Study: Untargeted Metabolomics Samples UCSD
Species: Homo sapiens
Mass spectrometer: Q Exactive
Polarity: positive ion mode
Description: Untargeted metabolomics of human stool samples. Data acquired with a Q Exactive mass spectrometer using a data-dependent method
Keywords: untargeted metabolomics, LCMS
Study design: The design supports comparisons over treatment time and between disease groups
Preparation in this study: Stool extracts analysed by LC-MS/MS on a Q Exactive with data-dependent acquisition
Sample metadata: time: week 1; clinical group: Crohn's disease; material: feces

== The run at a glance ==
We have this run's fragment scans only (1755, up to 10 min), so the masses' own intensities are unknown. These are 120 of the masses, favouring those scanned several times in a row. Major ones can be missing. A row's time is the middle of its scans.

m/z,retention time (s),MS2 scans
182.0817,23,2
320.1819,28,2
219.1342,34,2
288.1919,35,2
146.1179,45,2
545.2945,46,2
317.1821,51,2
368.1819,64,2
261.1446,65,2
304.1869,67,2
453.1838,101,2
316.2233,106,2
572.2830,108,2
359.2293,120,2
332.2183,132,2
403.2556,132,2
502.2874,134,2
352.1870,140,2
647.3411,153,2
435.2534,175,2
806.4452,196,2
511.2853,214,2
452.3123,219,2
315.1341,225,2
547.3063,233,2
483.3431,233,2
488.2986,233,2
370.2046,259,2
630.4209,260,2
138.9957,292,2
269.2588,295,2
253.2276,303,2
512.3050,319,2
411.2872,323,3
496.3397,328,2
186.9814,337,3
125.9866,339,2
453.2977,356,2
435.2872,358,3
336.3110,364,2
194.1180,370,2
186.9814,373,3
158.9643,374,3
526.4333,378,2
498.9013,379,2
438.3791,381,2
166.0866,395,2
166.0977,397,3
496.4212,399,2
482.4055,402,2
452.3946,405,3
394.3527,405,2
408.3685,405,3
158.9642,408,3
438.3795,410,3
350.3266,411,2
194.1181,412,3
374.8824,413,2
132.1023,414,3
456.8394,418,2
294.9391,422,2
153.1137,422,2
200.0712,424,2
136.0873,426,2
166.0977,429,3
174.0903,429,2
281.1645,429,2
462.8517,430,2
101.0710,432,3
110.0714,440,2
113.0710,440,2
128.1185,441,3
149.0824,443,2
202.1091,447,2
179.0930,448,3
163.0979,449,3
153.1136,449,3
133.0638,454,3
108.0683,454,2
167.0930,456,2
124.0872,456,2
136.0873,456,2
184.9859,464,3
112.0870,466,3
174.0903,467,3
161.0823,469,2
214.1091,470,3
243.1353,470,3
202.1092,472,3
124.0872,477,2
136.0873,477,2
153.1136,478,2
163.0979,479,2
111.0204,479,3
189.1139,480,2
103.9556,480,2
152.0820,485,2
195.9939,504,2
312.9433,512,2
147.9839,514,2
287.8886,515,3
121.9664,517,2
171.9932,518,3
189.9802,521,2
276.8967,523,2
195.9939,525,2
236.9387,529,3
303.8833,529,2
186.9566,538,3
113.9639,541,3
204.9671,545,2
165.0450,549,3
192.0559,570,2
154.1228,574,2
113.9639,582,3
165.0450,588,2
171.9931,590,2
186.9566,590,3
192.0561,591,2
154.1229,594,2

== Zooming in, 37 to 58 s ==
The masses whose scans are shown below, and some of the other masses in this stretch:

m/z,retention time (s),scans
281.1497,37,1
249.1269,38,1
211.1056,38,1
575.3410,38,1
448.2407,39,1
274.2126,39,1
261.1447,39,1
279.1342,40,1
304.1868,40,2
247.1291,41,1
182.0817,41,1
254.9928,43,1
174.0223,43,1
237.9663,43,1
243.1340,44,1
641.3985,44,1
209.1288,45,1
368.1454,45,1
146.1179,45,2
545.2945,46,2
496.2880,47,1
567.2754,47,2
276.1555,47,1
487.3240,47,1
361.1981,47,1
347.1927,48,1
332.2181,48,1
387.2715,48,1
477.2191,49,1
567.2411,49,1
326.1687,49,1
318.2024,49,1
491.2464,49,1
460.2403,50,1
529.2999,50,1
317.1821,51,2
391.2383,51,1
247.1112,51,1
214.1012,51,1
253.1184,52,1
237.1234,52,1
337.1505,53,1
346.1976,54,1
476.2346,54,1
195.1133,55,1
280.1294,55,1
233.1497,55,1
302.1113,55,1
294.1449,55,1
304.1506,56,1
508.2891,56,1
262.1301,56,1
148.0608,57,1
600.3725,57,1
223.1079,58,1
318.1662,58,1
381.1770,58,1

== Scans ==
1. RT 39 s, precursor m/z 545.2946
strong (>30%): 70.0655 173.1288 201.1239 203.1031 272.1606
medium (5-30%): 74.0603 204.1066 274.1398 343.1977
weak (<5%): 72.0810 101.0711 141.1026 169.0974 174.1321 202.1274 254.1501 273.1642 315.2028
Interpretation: Likely formula C23H40N6O9 ([M+H]+, ion C23H41N6O9+). (p = 0.87). Likely class: Polypeptides.
Peak formulas, by exact mass:
m/z 274.1398 C11H20N3O5+
m/z 272.1606 C12H22N3O4+
m/z 203.1031 C8H15N2O4+
m/z 201.1239 C9H17N2O3+
m/z 173.1288 C8H17N2O2+
m/z 74.0603 C3H8NO+
m/z 72.0810 C4H10N+
m/z 70.0655 C4H8N+
Possible structures for C23H40N6O9 [M+H]+ (probability):
CC(NC(=O)C(NC(=O)C(N)C(C)O)C(C)C)C(=O)NC(C)C(=O)N1CCCC1C(=O)NC(CO)C(=O)O, p=0.46
something else, p=0.54

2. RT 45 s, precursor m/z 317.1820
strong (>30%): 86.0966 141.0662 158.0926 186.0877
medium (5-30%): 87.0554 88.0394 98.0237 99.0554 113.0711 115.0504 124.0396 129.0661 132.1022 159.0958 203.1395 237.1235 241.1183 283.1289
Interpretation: Likely formula C13H24N4O5 ([M+H]+, ion C13H25N4O5+). (p = 1.00).
Peak formulas, by exact mass:
m/z 241.1183 C11H17N2O4+
m/z 237.1235 C12H17N2O3+
m/z 203.1395 C9H19N2O3+
m/z 186.0877 C7H12N3O3+
m/z 158.0926 C6H12N3O2+
m/z 141.0662 C6H9N2O2+
m/z 132.1022 C6H14NO2+
m/z 129.0661 C5H9N2O2+
m/z 124.0396 C6H6NO2+
m/z 115.0504 C4H7N2O2+
m/z 113.0711 C5H9N2O+
m/z 99.0554 C4H7N2O+
m/z 98.0237 C4H4NO2+
m/z 88.0394 C3H6NO2+
m/z 87.0554 C3H7N2O+
m/z 86.0966 C5H12N+
Possible structures for C13H24N4O5 [M+H]+ (probability):
Asn-Ala-Leu, CC(C)CC(NC(=O)C(C)NC(=O)C(N)CC(N)=O)C(=O)O, p=0.19
Asn-Ala-Ile, CCC(C)C(NC(=O)C(C)NC(=O)C(N)CC(N)=O)C(=O)O, p=0.11
something else, p=0.70

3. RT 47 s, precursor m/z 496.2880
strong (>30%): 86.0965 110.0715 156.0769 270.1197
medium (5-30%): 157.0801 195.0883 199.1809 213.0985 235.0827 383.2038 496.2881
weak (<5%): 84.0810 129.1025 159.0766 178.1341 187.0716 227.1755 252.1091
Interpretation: Best ion formula, uncertain: C22H38N7O6+. (p = 0.57).
Peak formulas, by exact mass:
m/z 496.2881 C22H38N7O6+ precursor
m/z 383.2038 C16H27N6O5+
m/z 270.1197 C10H16N5O4+
m/z 235.0827 C10H11N4O3+
m/z 213.0985 C8H13N4O3+
m/z 199.1809 C11H23N2O+
m/z 195.0883 C8H11N4O2+
m/z 187.0716 C7H11N2O4+
m/z 159.0766 C6H11N2O3+
m/z 156.0769 C6H10N3O2+
m/z 129.1025 C6H13N2O+
m/z 110.0715 C5H8N3+
m/z 86.0965 C5H12N+

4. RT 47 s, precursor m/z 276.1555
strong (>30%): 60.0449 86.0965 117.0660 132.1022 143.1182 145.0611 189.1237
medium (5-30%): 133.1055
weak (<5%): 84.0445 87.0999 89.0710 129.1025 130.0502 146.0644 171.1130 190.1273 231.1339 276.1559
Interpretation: Likely formula C11H21N3O5 ([M+H]+, ion C11H22N3O5+). (p = 1.00). Likely class: Carboxylic acids and derivatives.
Peak formulas, by exact mass:
m/z 276.1559 C11H22N3O5+ precursor
m/z 231.1339 C10H19N2O4+
m/z 189.1237 C8H17N2O3+
m/z 171.1130 C8H15N2O2+
m/z 145.0611 C5H9N2O3+
m/z 143.1182 C7H15N2O+
m/z 132.1022 C6H14NO2+
m/z 117.0660 C4H9N2O2+
m/z 89.0710 C3H9N2O+
m/z 86.0965 C5H12N+
m/z 60.0449 C2H6NO+
Possible structures for C11H21N3O5 [M+H]+ (probability):
Ser-Gly-Leu, CC(C)CC(NC(=O)CNC(=O)C(N)CO)C(=O)O, p=0.45
Ser-Gly-Ile, CCC(C)C(NC(=O)CNC(=O)C(N)CO)C(=O)O, p=0.05
something else, p=0.50

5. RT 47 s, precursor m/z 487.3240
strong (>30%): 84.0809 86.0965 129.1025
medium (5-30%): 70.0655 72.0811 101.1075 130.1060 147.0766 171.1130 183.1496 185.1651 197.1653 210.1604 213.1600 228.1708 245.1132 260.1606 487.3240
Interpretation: Likely formula C22H42N6O6 ([M+H]+, ion C22H43N6O6+). (p = 0.99).
Peak formulas, by exact mass:
m/z 487.3240 C22H43N6O6+ precursor
m/z 260.1606 C11H22N3O4+
m/z 245.1132 C10H17N2O5+
m/z 228.1708 C11H22N3O2+
m/z 213.1600 C11H21N2O2+
m/z 210.1604 C11H20N3O+
m/z 197.1653 C11H21N2O+
m/z 185.1651 C10H21N2O+
m/z 183.1496 C10H19N2O+
m/z 171.1130 C8H15N2O2+
m/z 147.0766 C5H11N2O3+
m/z 129.1025 C6H13N2O+
m/z 101.1075 C5H13N2+
m/z 86.0965 C5H12N+
m/z 84.0809 C5H10N+
m/z 72.0811 C4H10N+
m/z 70.0655 C4H8N+

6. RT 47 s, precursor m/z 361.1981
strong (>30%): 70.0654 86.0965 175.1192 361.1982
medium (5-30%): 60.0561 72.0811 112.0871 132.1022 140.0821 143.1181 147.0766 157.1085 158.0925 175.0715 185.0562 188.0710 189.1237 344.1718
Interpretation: Likely formula C17H24N6O3 ([M+H]+, ion C17H25N6O3+). (p = 0.91). Likely class: Carboxylic acids and derivatives.
Peak formulas, by exact mass:
m/z 361.1982 C17H25N6O3+ precursor
m/z 344.1718 C17H22N5O3+
m/z 189.1237 C8H17N2O3+
m/z 188.0710 C11H10NO2+
m/z 175.1192 C6H15N4O2+
m/z 158.0925 C6H12N3O2+
m/z 157.1085 C6H13N4O+
m/z 147.0766 C5H11N2O3+
m/z 143.1181 C7H15N2O+
m/z 140.0821 C6H10N3O+
m/z 132.1022 C6H14NO2+
m/z 112.0871 C5H10N3+
m/z 86.0965 C5H12N+
m/z 72.0811 C4H10N+
m/z 70.0654 C4H8N+
Possible structures for C17H24N6O3 [M+H]+ (probability):
N=C(N)NCCCC(N)C(=O)NC(Cc1c[nH]c2ccccc12)C(=O)O, p=0.19
something else, p=0.81

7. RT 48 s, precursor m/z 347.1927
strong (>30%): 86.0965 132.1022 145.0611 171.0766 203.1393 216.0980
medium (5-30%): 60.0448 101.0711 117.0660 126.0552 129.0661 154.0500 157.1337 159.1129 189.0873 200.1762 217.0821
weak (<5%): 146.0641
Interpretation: Likely formula C14H26N4O6 ([M+H]+, ion C14H27N4O6+). (p = 1.00). Likely class: Polypeptides.
Peak formulas, by exact mass:
m/z 217.0821 C8H13N2O5+
m/z 216.0980 C8H14N3O4+
m/z 203.1393 C9H19N2O3+
m/z 200.1762 C10H22N3O+
m/z 189.0873 C7H13N2O4+
m/z 171.0766 C7H11N2O3+
m/z 159.1129 C7H15N2O2+
m/z 157.1337 C8H17N2O+
m/z 154.0500 C7H8NO3+
m/z 145.0611 C5H9N2O3+
m/z 132.1022 C6H14NO2+
m/z 129.0661 C5H9N2O2+
m/z 126.0552 C6H8NO2+
m/z 117.0660 C4H9N2O2+
m/z 101.0711 C4H9N2O+
m/z 86.0965 C5H12N+
m/z 60.0448 C2H6NO+
Possible structures for C14H26N4O6 [M+H]+ (probability):
CC(C)CC(NC(=O)C(C)NC(=O)CNC(=O)C(N)CO)C(=O)O (in silico), p=0.08
CCC(C)C(NC(=O)C(C)NC(=O)CNC(=O)C(N)CO)C(=O)O (in silico), p=0.05
something else, p=0.87

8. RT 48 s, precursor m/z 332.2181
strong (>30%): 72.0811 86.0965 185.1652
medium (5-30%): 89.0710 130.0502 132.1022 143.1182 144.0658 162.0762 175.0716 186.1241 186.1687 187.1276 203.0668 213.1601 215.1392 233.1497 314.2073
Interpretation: Likely formula C15H29N3O5 ([M+H]+, ion C15H30N3O5+). (p = 0.96).
Peak formulas, by exact mass:
m/z 314.2073 C15H28N3O4+
m/z 233.1497 C10H21N2O4+
m/z 215.1392 C10H19N2O3+
m/z 213.1601 C11H21N2O2+
m/z 203.0668 C7H11N2O5+
m/z 186.1241 C8H16N3O2+
m/z 185.1652 C10H21N2O+
m/z 175.0716 C6H11N2O4+
m/z 162.0762 C6H12NO4+
m/z 144.0658 C6H10NO3+
m/z 143.1182 C7H15N2O+
m/z 132.1022 C6H14NO2+
m/z 130.0502 C5H8NO3+
m/z 89.0710 C3H9N2O+
m/z 86.0965 C5H12N+
m/z 72.0811 C4H10N+
Possible structures for C15H29N3O5 [M+H]+ (probability):
Leu-Val-Thr, CC(C)CC(N)C(=O)NC(C(=O)NC(C(=O)O)C(C)O)C(C)C, p=0.09
Ile-Val-Thr, CCC(C)C(N)C(=O)NC(C(=O)NC(C(=O)O)C(C)O)C(C)C, p=0.03
something else, p=0.88

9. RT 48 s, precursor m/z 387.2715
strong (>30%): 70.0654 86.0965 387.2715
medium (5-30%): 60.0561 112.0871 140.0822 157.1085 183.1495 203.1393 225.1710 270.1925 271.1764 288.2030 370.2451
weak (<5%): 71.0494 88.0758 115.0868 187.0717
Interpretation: Likely formula C17H34N6O4 ([M+H]+, ion C17H35N6O4+). (p = 0.98).
Peak formulas, by exact mass:
m/z 387.2715 C17H35N6O4+ precursor
m/z 370.2451 C17H32N5O4+
m/z 288.2030 C12H26N5O3+
m/z 271.1764 C12H23N4O3+
m/z 270.1925 C12H24N5O2+
m/z 225.1710 C11H21N4O+
m/z 203.1393 C9H19N2O3+
m/z 187.0717 C7H11N2O4+
m/z 183.1495 C10H19N2O+
m/z 157.1085 C6H13N4O+
m/z 140.0822 C6H10N3O+
m/z 115.0868 C5H11N2O+
m/z 112.0871 C5H10N3+
m/z 88.0758 C4H10NO+
m/z 86.0965 C5H12N+
m/z 71.0494 C4H7O+
m/z 70.0654 C4H8N+

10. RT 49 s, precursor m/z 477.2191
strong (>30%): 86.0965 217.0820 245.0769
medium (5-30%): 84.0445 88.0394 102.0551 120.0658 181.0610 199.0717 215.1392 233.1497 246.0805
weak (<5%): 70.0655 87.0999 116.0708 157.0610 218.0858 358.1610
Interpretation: Likely formula C19H32N4O10 ([M+H]+, ion C19H33N4O10+). (p = 1.00). Likely class: Polypeptides.
Peak formulas, by exact mass:
m/z 358.1610 C15H24N3O7+
m/z 245.0769 C9H13N2O6+
m/z 233.1497 C10H21N2O4+
m/z 217.0820 C8H13N2O5+
m/z 215.1392 C10H19N2O3+
m/z 199.0717 C8H11N2O4+
m/z 181.0610 C8H9N2O3+
m/z 120.0658 C4H10NO3+
m/z 102.0551 C4H8NO2+
m/z 88.0394 C3H6NO2+
m/z 86.0965 C5H12N+
m/z 84.0445 C4H6NO+

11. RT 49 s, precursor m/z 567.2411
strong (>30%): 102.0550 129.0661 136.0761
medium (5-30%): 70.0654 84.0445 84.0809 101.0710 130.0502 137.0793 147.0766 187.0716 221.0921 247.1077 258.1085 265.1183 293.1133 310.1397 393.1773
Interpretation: Likely formula C24H34N6O10 ([M+H]+, ion C24H35N6O10+). (p = 0.99). Likely class: Polypeptides.
Peak formulas, by exact mass:
m/z 310.1397 C14H20N3O5+
m/z 293.1133 C14H17N2O5+
m/z 265.1183 C13H17N2O4+
m/z 258.1085 C10H16N3O5+
m/z 247.1077 C13H15N2O3+
m/z 221.0921 C11H13N2O3+
m/z 187.0716 C7H11N2O4+
m/z 147.0766 C5H11N2O3+
m/z 136.0761 C8H10NO+
m/z 130.0502 C5H8NO3+
m/z 129.0661 C5H9N2O2+
m/z 102.0550 C4H8NO2+
m/z 101.0710 C4H9N2O+
m/z 84.0809 C5H10N+
m/z 84.0445 C4H6NO+
m/z 70.0654 C4H8N+

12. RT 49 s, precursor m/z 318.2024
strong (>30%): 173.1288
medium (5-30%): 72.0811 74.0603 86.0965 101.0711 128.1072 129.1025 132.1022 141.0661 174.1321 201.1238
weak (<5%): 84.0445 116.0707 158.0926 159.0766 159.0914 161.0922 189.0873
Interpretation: Likely formula C14H27N3O5 ([M+H]+, ion C14H28N3O5+). (p = 0.99). Likely class: Polypeptides.
Peak formulas, by exact mass:
m/z 201.1238 C9H17N2O3+
m/z 189.0873 C7H13N2O4+
m/z 173.1288 C8H17N2O2+
m/z 161.0922 C6H13N2O3+
m/z 159.0766 C6H11N2O3+
m/z 158.0926 C6H12N3O2+
m/z 141.0661 C6H9N2O2+
m/z 132.1022 C6H14NO2+
m/z 129.1025 C6H13N2O+
m/z 128.1072 C7H14NO+
m/z 101.0711 C4H9N2O+
m/z 86.0965 C5H12N+
m/z 74.0603 C3H8NO+
m/z 72.0811 C4H10N+
Possible structures for C14H27N3O5 [M+H]+ (probability):
Thr-Val-Val, CC(C)C(NC(=O)C(NC(=O)C(N)C(C)O)C(C)C)C(=O)O, p=0.16
Ser-Leu-Val, CC(C)CC(NC(=O)C(N)CO)C(=O)NC(C(=O)O)C(C)C, p=0.03
something else, p=0.81

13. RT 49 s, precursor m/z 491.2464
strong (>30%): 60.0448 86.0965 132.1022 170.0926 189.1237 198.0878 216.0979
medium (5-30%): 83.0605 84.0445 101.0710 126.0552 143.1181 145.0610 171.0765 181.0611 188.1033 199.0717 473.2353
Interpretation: Likely formula C19H34N6O9 ([M+H]+, ion C19H35N6O9+). (p = 1.00). Likely class: Polypeptides.
Peak formulas, by exact mass:
m/z 473.2353 C19H33N6O8+
m/z 216.0979 C8H14N3O4+
m/z 199.0717 C8H11N2O4+
m/z 198.0878 C8H12N3O3+
m/z 189.1237 C8H17N2O3+
m/z 188.1033 C7H14N3O3+
m/z 181.0611 C8H9N2O3+
m/z 171.0765 C7H11N2O3+
m/z 170.0926 C7H12N3O2+
m/z 145.0610 C5H9N2O3+
m/z 143.1181 C7H15N2O+
m/z 132.1022 C6H14NO2+
m/z 126.0552 C6H8NO2+
m/z 101.0710 C4H9N2O+
m/z 86.0965 C5H12N+
m/z 84.0445 C4H6NO+
m/z 83.0605 C4H7N2+
m/z 60.0448 C2H6NO+
Possible structures for C19H34N6O9 [M+H]+ (probability):
CC(C)CC(NC(=O)CNC(=O)C(CO)NC(=O)C(CO)NC(=O)C(N)CCC(N)=O)C(=O)O (in silico), p=0.13
something else, p=0.87

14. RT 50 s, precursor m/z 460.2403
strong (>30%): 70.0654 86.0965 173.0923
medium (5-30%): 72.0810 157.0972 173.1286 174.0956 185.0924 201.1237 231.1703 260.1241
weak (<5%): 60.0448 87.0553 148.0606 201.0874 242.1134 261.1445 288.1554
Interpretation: Likely formula C19H33N5O8 ([M+H]+, ion C19H34N5O8+). (p = 0.97). Likely class: Polypeptides.
Peak formulas, by exact mass:
m/z 260.1241 C10H18N3O5+
m/z 231.1703 C11H23N2O3+
m/z 201.1237 C9H17N2O3+
m/z 185.0924 C8H13N2O3+
m/z 173.1286 C8H17N2O2+
m/z 173.0923 C7H13N2O3+
m/z 157.0972 C7H13N2O2+
m/z 86.0965 C5H12N+
m/z 72.0810 C4H10N+
m/z 70.0654 C4H8N+

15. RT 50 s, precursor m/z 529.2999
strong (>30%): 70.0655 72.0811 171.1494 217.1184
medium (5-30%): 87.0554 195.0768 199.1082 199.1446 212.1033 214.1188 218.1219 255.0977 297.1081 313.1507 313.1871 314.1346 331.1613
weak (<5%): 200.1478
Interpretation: Likely formula C23H40N6O8 ([M+H]+, ion C23H41N6O8+). (p = 0.97). Likely class: Polypeptides.
Peak formulas, by exact mass:
m/z 331.1613 C13H23N4O6+
m/z 314.1346 C13H20N3O6+
m/z 313.1507 C13H21N4O5+
m/z 297.1081 C13H17N2O6+
m/z 255.0977 C11H15N2O5+
m/z 217.1184 C9H17N2O4+
m/z 214.1188 C9H16N3O3+
m/z 212.1033 C9H14N3O3+
m/z 199.1446 C10H19N2O2+
m/z 199.1082 C9H15N2O3+
m/z 195.0768 C9H11N2O3+
m/z 171.1494 C9H19N2O+
m/z 87.0554 C3H7N2O+
m/z 72.0811 C4H10N+
m/z 70.0655 C4H8N+
Possible structures for C23H40N6O8 [M+H]+ (probability):
CC(C)C(N)C(=O)NC(C(=O)NC(CC(N)=O)C(=O)N1CCCC1C(=O)NC(C(=O)O)C(C)O)C(C)C (in silico), p=0.17
something else, p=0.83

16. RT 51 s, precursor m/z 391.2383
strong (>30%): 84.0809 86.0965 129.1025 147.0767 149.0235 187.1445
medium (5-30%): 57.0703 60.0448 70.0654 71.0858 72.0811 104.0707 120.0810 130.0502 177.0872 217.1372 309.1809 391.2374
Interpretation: [M+H]+ of C17H34N4O4S; a weak lead is Leu-Lys-Met, CSCCC(NC(=O)C(CCCCN)NC(=O)C(N)CC(C)C)C(=O)O or something close to it. (p = 0.50). Likely class: Polypeptides.
Peak formulas, by exact mass:
m/z 391.2374 C17H35N4O4S+ precursor
m/z 217.1372 C10H21N2OS+
m/z 187.1445 C9H19N2O2+
m/z 177.0872 C6H13N2O4+
m/z 149.0235 C8H5O3+
m/z 147.0767 C5H11N2O3+
m/z 130.0502 C5H8NO3+
m/z 129.1025 C6H13N2O+
m/z 120.0810 C8H10N+
m/z 104.0707 C4H10NO2+
m/z 86.0965 C5H12N+
m/z 84.0809 C5H10N+
m/z 72.0811 C4H10N+
m/z 71.0858 C5H11+
m/z 70.0654 C4H8N+
m/z 60.0448 C2H6NO+
m/z 57.0703 C4H9+

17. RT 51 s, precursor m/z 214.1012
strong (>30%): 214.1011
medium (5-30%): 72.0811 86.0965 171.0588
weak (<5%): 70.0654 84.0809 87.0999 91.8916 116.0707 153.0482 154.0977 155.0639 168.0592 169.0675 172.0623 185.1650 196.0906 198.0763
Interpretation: Formula C9H15N3OS ([M+H]+), rings plus double bonds: 4. No structure assigned.
Peak formulas, by exact mass:
m/z 214.1011 C9H16N3OS+ precursor
m/z 196.0906 C9H14N3S+
m/z 171.0588 C7H11N2OS+
m/z 168.0592 C7H10N3S+
m/z 155.0639 C7H11N2S+
m/z 86.0965 C5H12N+
m/z 84.0809 C5H10N+
m/z 72.0811 C4H10N+
m/z 70.0654 C4H8N+

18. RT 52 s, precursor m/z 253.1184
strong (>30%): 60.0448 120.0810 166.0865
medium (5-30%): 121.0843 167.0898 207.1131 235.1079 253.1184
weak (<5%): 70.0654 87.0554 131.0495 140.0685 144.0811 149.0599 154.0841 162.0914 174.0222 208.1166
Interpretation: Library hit: Ser-phe; C12H16N2O4; [M+H]+; NC(CO)C(=O)NC(Cc1ccccc1)C(=O)O. Class: Organic acids and derivatives / Carboxylic acids and derivatives.
Peak formulas, by exact mass:
m/z 253.1184 C12H17N2O4+ precursor
m/z 235.1079 C12H15N2O3+
m/z 207.1131 C11H15N2O2+
m/z 166.0865 C9H12NO2+ (*NC(Cc1ccccc1)C(=O)O)
m/z 162.0914 C10H12NO+
m/z 149.0599 C9H9O2+ (*C(Cc1ccccc1)C(=O)O)
m/z 144.0811 C10H10N+
m/z 131.0495 C9H7O+
m/z 120.0810 C8H10N+ phenylalanine immonium
m/z 87.0554 C3H7N2O+
m/z 70.0654 C4H8N+
m/z 60.0448 C2H6NO+

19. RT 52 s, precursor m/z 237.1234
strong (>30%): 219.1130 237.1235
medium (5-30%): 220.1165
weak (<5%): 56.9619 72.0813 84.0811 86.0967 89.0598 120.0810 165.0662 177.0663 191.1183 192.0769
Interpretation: Composition C12H17N2O3+; not identified further. (p = 1.00).
Peak formulas, by exact mass:
m/z 237.1235 C12H17N2O3+ precursor
m/z 219.1130 C12H15N2O2+
m/z 191.1183 C11H15N2O+
m/z 177.0663 C9H9N2O2+
m/z 165.0662 C8H9N2O2+
m/z 120.0810 C8H10N+

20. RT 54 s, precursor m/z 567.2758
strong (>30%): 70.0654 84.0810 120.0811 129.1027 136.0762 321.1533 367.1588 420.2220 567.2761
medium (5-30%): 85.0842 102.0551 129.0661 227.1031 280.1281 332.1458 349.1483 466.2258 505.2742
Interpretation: This mass peaks at the same time as that of scan 1, and together they fit one molecule, C23H40N6O9, as [M+H]+ there and [M+Na]+ here. That would make the ion C23H40N6NaO9+.
Peak formulas, by exact mass:
m/z 567.2761 C23H40N6NaO9+ precursor
m/z 505.2742 C22H38N6NaO6+
m/z 332.1458 C13H22N3O7+
m/z 227.1031 C10H15N2O4+
m/z 136.0762 C8H10NO+
m/z 129.1027 C6H13N2O+
m/z 129.0661 C5H9N2O2+
m/z 120.0811 C8H10N+
m/z 102.0551 C4H8NO2+
m/z 84.0810 C5H10N+
m/z 70.0654 C4H8N+

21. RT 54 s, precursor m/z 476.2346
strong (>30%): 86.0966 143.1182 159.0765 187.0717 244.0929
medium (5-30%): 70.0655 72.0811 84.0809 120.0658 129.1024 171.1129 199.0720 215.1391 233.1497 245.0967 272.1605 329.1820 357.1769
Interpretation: By mass alone: 171.1129 C8H15N2O2+, 159.0765 C6H11N2O3+, 143.1182 C7H15N2O+, 129.1024 C6H13N2O+, 120.0658 C4H10NO3+, 86.0966 C5H12N+, 84.0809 C5H10N+, 72.0811 C4H10N+, 70.0655 C4H8N+.

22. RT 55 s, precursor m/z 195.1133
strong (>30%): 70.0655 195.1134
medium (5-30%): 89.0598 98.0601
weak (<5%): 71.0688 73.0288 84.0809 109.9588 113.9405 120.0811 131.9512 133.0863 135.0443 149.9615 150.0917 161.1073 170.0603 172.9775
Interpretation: Likely formula C10H14N2O2 ([M+H]+, ion C10H15N2O2+). (p = 0.91). Likely class: Carboxylic acids and derivatives.
Peak formulas, by exact mass:
m/z 195.1134 C10H15N2O2+ precursor
m/z 150.0917 C9H12NO+
m/z 135.0443 C8H7O2+
m/z 120.0811 C8H10N+
m/z 98.0601 C5H8NO+
m/z 84.0809 C5H10N+
m/z 73.0288 C3H5O2+
m/z 70.0655 C4H8N+
Possible structures for C10H14N2O2 [M+H]+ (probability):
O=C1C2CCCN2C(=O)C2CCCN12, p=0.50
C=CCC1NC(=O)C2CCCN2C1=O, p=0.04
O=C1NC2(CCC2)C(=O)N2CCCC12, p=0.03
something else, p=0.43

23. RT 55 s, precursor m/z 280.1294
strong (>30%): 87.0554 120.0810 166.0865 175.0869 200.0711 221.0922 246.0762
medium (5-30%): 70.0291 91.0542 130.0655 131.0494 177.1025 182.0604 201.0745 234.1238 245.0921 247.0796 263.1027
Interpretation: Level 2: asparaginyl-phenylalanine | C13H17N3O4 | [M+H]+ | NC(=O)CC(N)C(=O)NC(Cc1ccccc1)C(=O)O.
Peak formulas, by exact mass:
m/z 263.1027 C13H15N2O4+
m/z 245.0921 C13H13N2O3+
m/z 234.1238 C12H16N3O2+
m/z 221.0922 C11H13N2O3+ (*C(N)C(=O)NC(Cc1ccccc1)C(=O)O)
m/z 200.0711 C12H10NO2+
m/z 182.0604 C12H8NO+
m/z 177.1025 C10H13N2O+
m/z 175.0869 C10H11N2O+
m/z 166.0865 C9H12NO2+ (*NC(Cc1ccccc1)C(=O)O)
m/z 131.0494 C9H7O+
m/z 130.0655 C9H8N+
m/z 120.0810 C8H10N+ phenylalanine immonium
m/z 91.0542 C7H7+ benzyl/tropylium
m/z 87.0554 C3H7N2O+
m/z 70.0291 C3H4NO+

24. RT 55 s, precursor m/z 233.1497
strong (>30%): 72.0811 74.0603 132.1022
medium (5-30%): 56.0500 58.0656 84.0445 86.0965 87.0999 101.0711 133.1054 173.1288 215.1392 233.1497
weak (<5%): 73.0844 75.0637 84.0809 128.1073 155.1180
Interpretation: Likely formula C10H20N2O4 ([M+H]+, ion C10H21N2O4+). (p = 1.00).
Peak formulas, by exact mass:
m/z 233.1497 C10H21N2O4+ precursor
m/z 215.1392 C10H19N2O3+
m/z 173.1288 C8H17N2O2+
m/z 155.1180 C8H15N2O+
m/z 132.1022 C6H14NO2+
m/z 101.0711 C4H9N2O+
m/z 86.0965 C5H12N+
m/z 84.0445 C4H6NO+
m/z 74.0603 C3H8NO+
m/z 72.0811 C4H10N+
m/z 58.0656 C3H8N+
m/z 56.0500 C3H6N+
Possible structures for C10H20N2O4 [M+H]+ (probability):
COC(=O)C(NC(=O)C(N)C(C)O)C(C)C (in silico), p=0.23
something else, p=0.77

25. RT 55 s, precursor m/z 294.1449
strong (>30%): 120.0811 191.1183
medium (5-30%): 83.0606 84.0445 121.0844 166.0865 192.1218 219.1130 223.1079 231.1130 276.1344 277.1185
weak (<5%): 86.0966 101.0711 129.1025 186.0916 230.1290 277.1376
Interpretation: Composition C14H20N3O4+; not identified further. (p = 1.00). Likely class: Carboxylic acids and derivatives.
Peak formulas, by exact mass:
m/z 277.1185 C14H17N2O4+
m/z 276.1344 C14H18N3O3+
m/z 231.1130 C13H15N2O2+
m/z 223.1079 C11H15N2O3+
m/z 219.1130 C12H15N2O2+
m/z 191.1183 C11H15N2O+
m/z 166.0865 C9H12NO2+
m/z 120.0811 C8H10N+
m/z 84.0445 C4H6NO+
m/z 83.0606 C4H7N2+

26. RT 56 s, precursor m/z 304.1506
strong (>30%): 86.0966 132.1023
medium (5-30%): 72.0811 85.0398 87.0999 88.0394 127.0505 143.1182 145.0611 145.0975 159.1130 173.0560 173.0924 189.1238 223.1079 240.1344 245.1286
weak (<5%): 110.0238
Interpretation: Likely formula C12H21N3O6 ([M+H]+, ion C12H22N3O6+). (p = 0.96). Likely class: Polypeptides.
Peak formulas, by exact mass:
m/z 240.1344 C11H18N3O3+
m/z 223.1079 C11H15N2O3+
m/z 189.1238 C8H17N2O3+
m/z 173.0924 C7H13N2O3+
m/z 173.0560 C6H9N2O4+
m/z 159.1130 C7H15N2O2+
m/z 145.0975 C6H13N2O2+
m/z 145.0611 C5H9N2O3+
m/z 143.1182 C7H15N2O+
m/z 132.1023 C6H14NO2+
m/z 127.0505 C5H7N2O2+
m/z 110.0238 C5H4NO2+
m/z 88.0394 C3H6NO2+
m/z 86.0966 C5H12N+
m/z 85.0398 C3H5N2O+
m/z 72.0811 C4H10N+
Possible structures for C12H21N3O6 [M+H]+ (probability):
Asp-Gly-Leu, CC(C)CC(NC(=O)CNC(=O)C(N)CC(=O)O)C(=O)O, p=0.16
Asp-Gly-Ile, CCC(C)C(NC(=O)CNC(=O)C(N)CC(=O)O)C(=O)O, p=0.09
something else, p=0.75

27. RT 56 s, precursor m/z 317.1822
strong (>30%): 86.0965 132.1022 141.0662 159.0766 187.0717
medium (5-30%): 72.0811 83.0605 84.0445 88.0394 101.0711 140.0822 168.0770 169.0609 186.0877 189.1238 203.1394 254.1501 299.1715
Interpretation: [M+H]+ of C13H24N4O5; a weak lead is Gln-Gly-Leu, CC(C)CC(NC(=O)CNC(=O)C(N)CCC(N)=O)C(=O)O or something close to it. (p = 0.51).
Peak formulas, by exact mass:
m/z 299.1715 C13H23N4O4+
m/z 254.1501 C12H20N3O3+
m/z 203.1394 C9H19N2O3+
m/z 189.1238 C8H17N2O3+
m/z 187.0717 C7H11N2O4+
m/z 186.0877 C7H12N3O3+
m/z 169.0609 C7H9N2O3+
m/z 168.0770 C7H10N3O2+
m/z 159.0766 C6H11N2O3+
m/z 141.0662 C6H9N2O2+
m/z 140.0822 C6H10N3O+
m/z 132.1022 C6H14NO2+
m/z 101.0711 C4H9N2O+
m/z 88.0394 C3H6NO2+
m/z 86.0965 C5H12N+
m/z 84.0445 C4H6NO+
m/z 83.0605 C4H7N2+
m/z 72.0811 C4H10N+
Possible structures for C13H24N4O5 [M+H]+ (probability):
Gln-Gly-Leu, CC(C)CC(NC(=O)CNC(=O)C(N)CCC(N)=O)C(=O)O, p=0.23
something else, p=0.77

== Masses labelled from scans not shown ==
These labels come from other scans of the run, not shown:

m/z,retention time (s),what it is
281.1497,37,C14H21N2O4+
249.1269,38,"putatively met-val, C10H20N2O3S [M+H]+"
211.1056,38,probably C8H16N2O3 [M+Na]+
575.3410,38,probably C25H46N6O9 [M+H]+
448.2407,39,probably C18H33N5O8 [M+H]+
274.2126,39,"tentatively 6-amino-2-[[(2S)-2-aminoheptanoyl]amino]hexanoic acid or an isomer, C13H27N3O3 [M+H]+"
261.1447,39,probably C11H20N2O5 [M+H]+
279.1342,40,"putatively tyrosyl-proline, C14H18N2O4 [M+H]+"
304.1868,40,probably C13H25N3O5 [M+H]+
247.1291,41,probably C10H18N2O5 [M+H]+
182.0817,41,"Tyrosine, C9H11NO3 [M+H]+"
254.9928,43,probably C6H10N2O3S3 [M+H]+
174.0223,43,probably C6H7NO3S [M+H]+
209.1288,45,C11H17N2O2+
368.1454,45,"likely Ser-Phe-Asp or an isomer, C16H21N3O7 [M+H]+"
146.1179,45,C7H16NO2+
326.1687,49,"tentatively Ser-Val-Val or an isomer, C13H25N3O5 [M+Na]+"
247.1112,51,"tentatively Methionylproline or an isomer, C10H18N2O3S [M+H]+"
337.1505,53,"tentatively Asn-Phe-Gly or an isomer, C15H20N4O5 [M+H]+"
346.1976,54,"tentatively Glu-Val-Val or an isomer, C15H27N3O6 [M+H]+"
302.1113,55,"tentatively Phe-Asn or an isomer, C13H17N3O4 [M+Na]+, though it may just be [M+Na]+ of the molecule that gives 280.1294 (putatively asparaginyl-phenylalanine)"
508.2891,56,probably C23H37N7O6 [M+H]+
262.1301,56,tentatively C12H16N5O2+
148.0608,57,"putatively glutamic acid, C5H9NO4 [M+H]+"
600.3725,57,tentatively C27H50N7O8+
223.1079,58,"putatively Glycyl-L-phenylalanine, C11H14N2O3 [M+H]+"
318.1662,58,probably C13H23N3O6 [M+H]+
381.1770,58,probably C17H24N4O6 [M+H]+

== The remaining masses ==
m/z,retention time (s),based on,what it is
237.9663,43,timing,probably [M+H-NH3]+ of the molecule that gives 254.9928 (C6H10N2O3S3)
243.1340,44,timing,probably [M+H-H2O]+ of the molecule that gives 261.1447 (C11H20N2O5)
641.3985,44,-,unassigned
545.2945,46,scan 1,probably C23H40N6O9 [M+H]+
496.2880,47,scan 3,tentatively C22H38N7O6+
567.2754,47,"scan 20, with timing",probably [M+Na]+ of the molecule that gives 545.2945 (C23H40N6O9)
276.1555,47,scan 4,probably C11H21N3O5 [M+H]+
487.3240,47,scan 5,probably C22H42N6O6 [M+H]+
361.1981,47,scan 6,probably C17H24N6O3 [M+H]+
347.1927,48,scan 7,probably C14H26N4O6 [M+H]+
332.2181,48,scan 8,probably C15H29N3O5 [M+H]+
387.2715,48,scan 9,probably C17H34N6O4 [M+H]+
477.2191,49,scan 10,probably C19H32N4O10 [M+H]+
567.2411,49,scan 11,probably C24H34N6O10 [M+H]+
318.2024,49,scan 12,probably C14H27N3O5 [M+H]+
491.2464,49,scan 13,probably C19H34N6O9 [M+H]+
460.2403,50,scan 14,probably C19H33N5O8 [M+H]+
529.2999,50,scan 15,probably C23H40N6O8 [M+H]+
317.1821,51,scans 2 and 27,"tentatively Gln-Gly-Leu or an isomer, C13H24N4O5 [M+H]+"
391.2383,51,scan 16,"tentatively Leu-Lys-Met or an isomer, C17H34N4O4S [M+H]+"
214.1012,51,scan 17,probably C9H15N3OS [M+H]+
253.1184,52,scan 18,"putatively Ser-phe, C12H16N2O4 [M+H]+"
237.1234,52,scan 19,C12H17N2O3+
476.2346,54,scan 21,unassigned
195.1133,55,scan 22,probably C10H14N2O2 [M+H]+
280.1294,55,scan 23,"putatively asparaginyl-phenylalanine, C13H17N3O4 [M+H]+"
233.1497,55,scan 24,probably C10H20N2O4 [M+H]+
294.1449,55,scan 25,C14H20N3O4+
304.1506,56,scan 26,probably C12H21N3O6 [M+H]+

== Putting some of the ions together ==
- At 39 s, 2 masses probably come from one molecule, C11H20N2O5: 261.1447 [M+H]+ and 243.1340 [M+H-H2O]+.
- At 43 s, 2 masses probably come from one molecule, C6H10N2O3S3: 254.9928 [M+H]+ and 237.9663 [M+H-NH3]+.
- At 46 s, 2 masses probably come from one molecule, C23H40N6O9: 545.2945 [M+H]+ and 567.2754 [M+Na]+.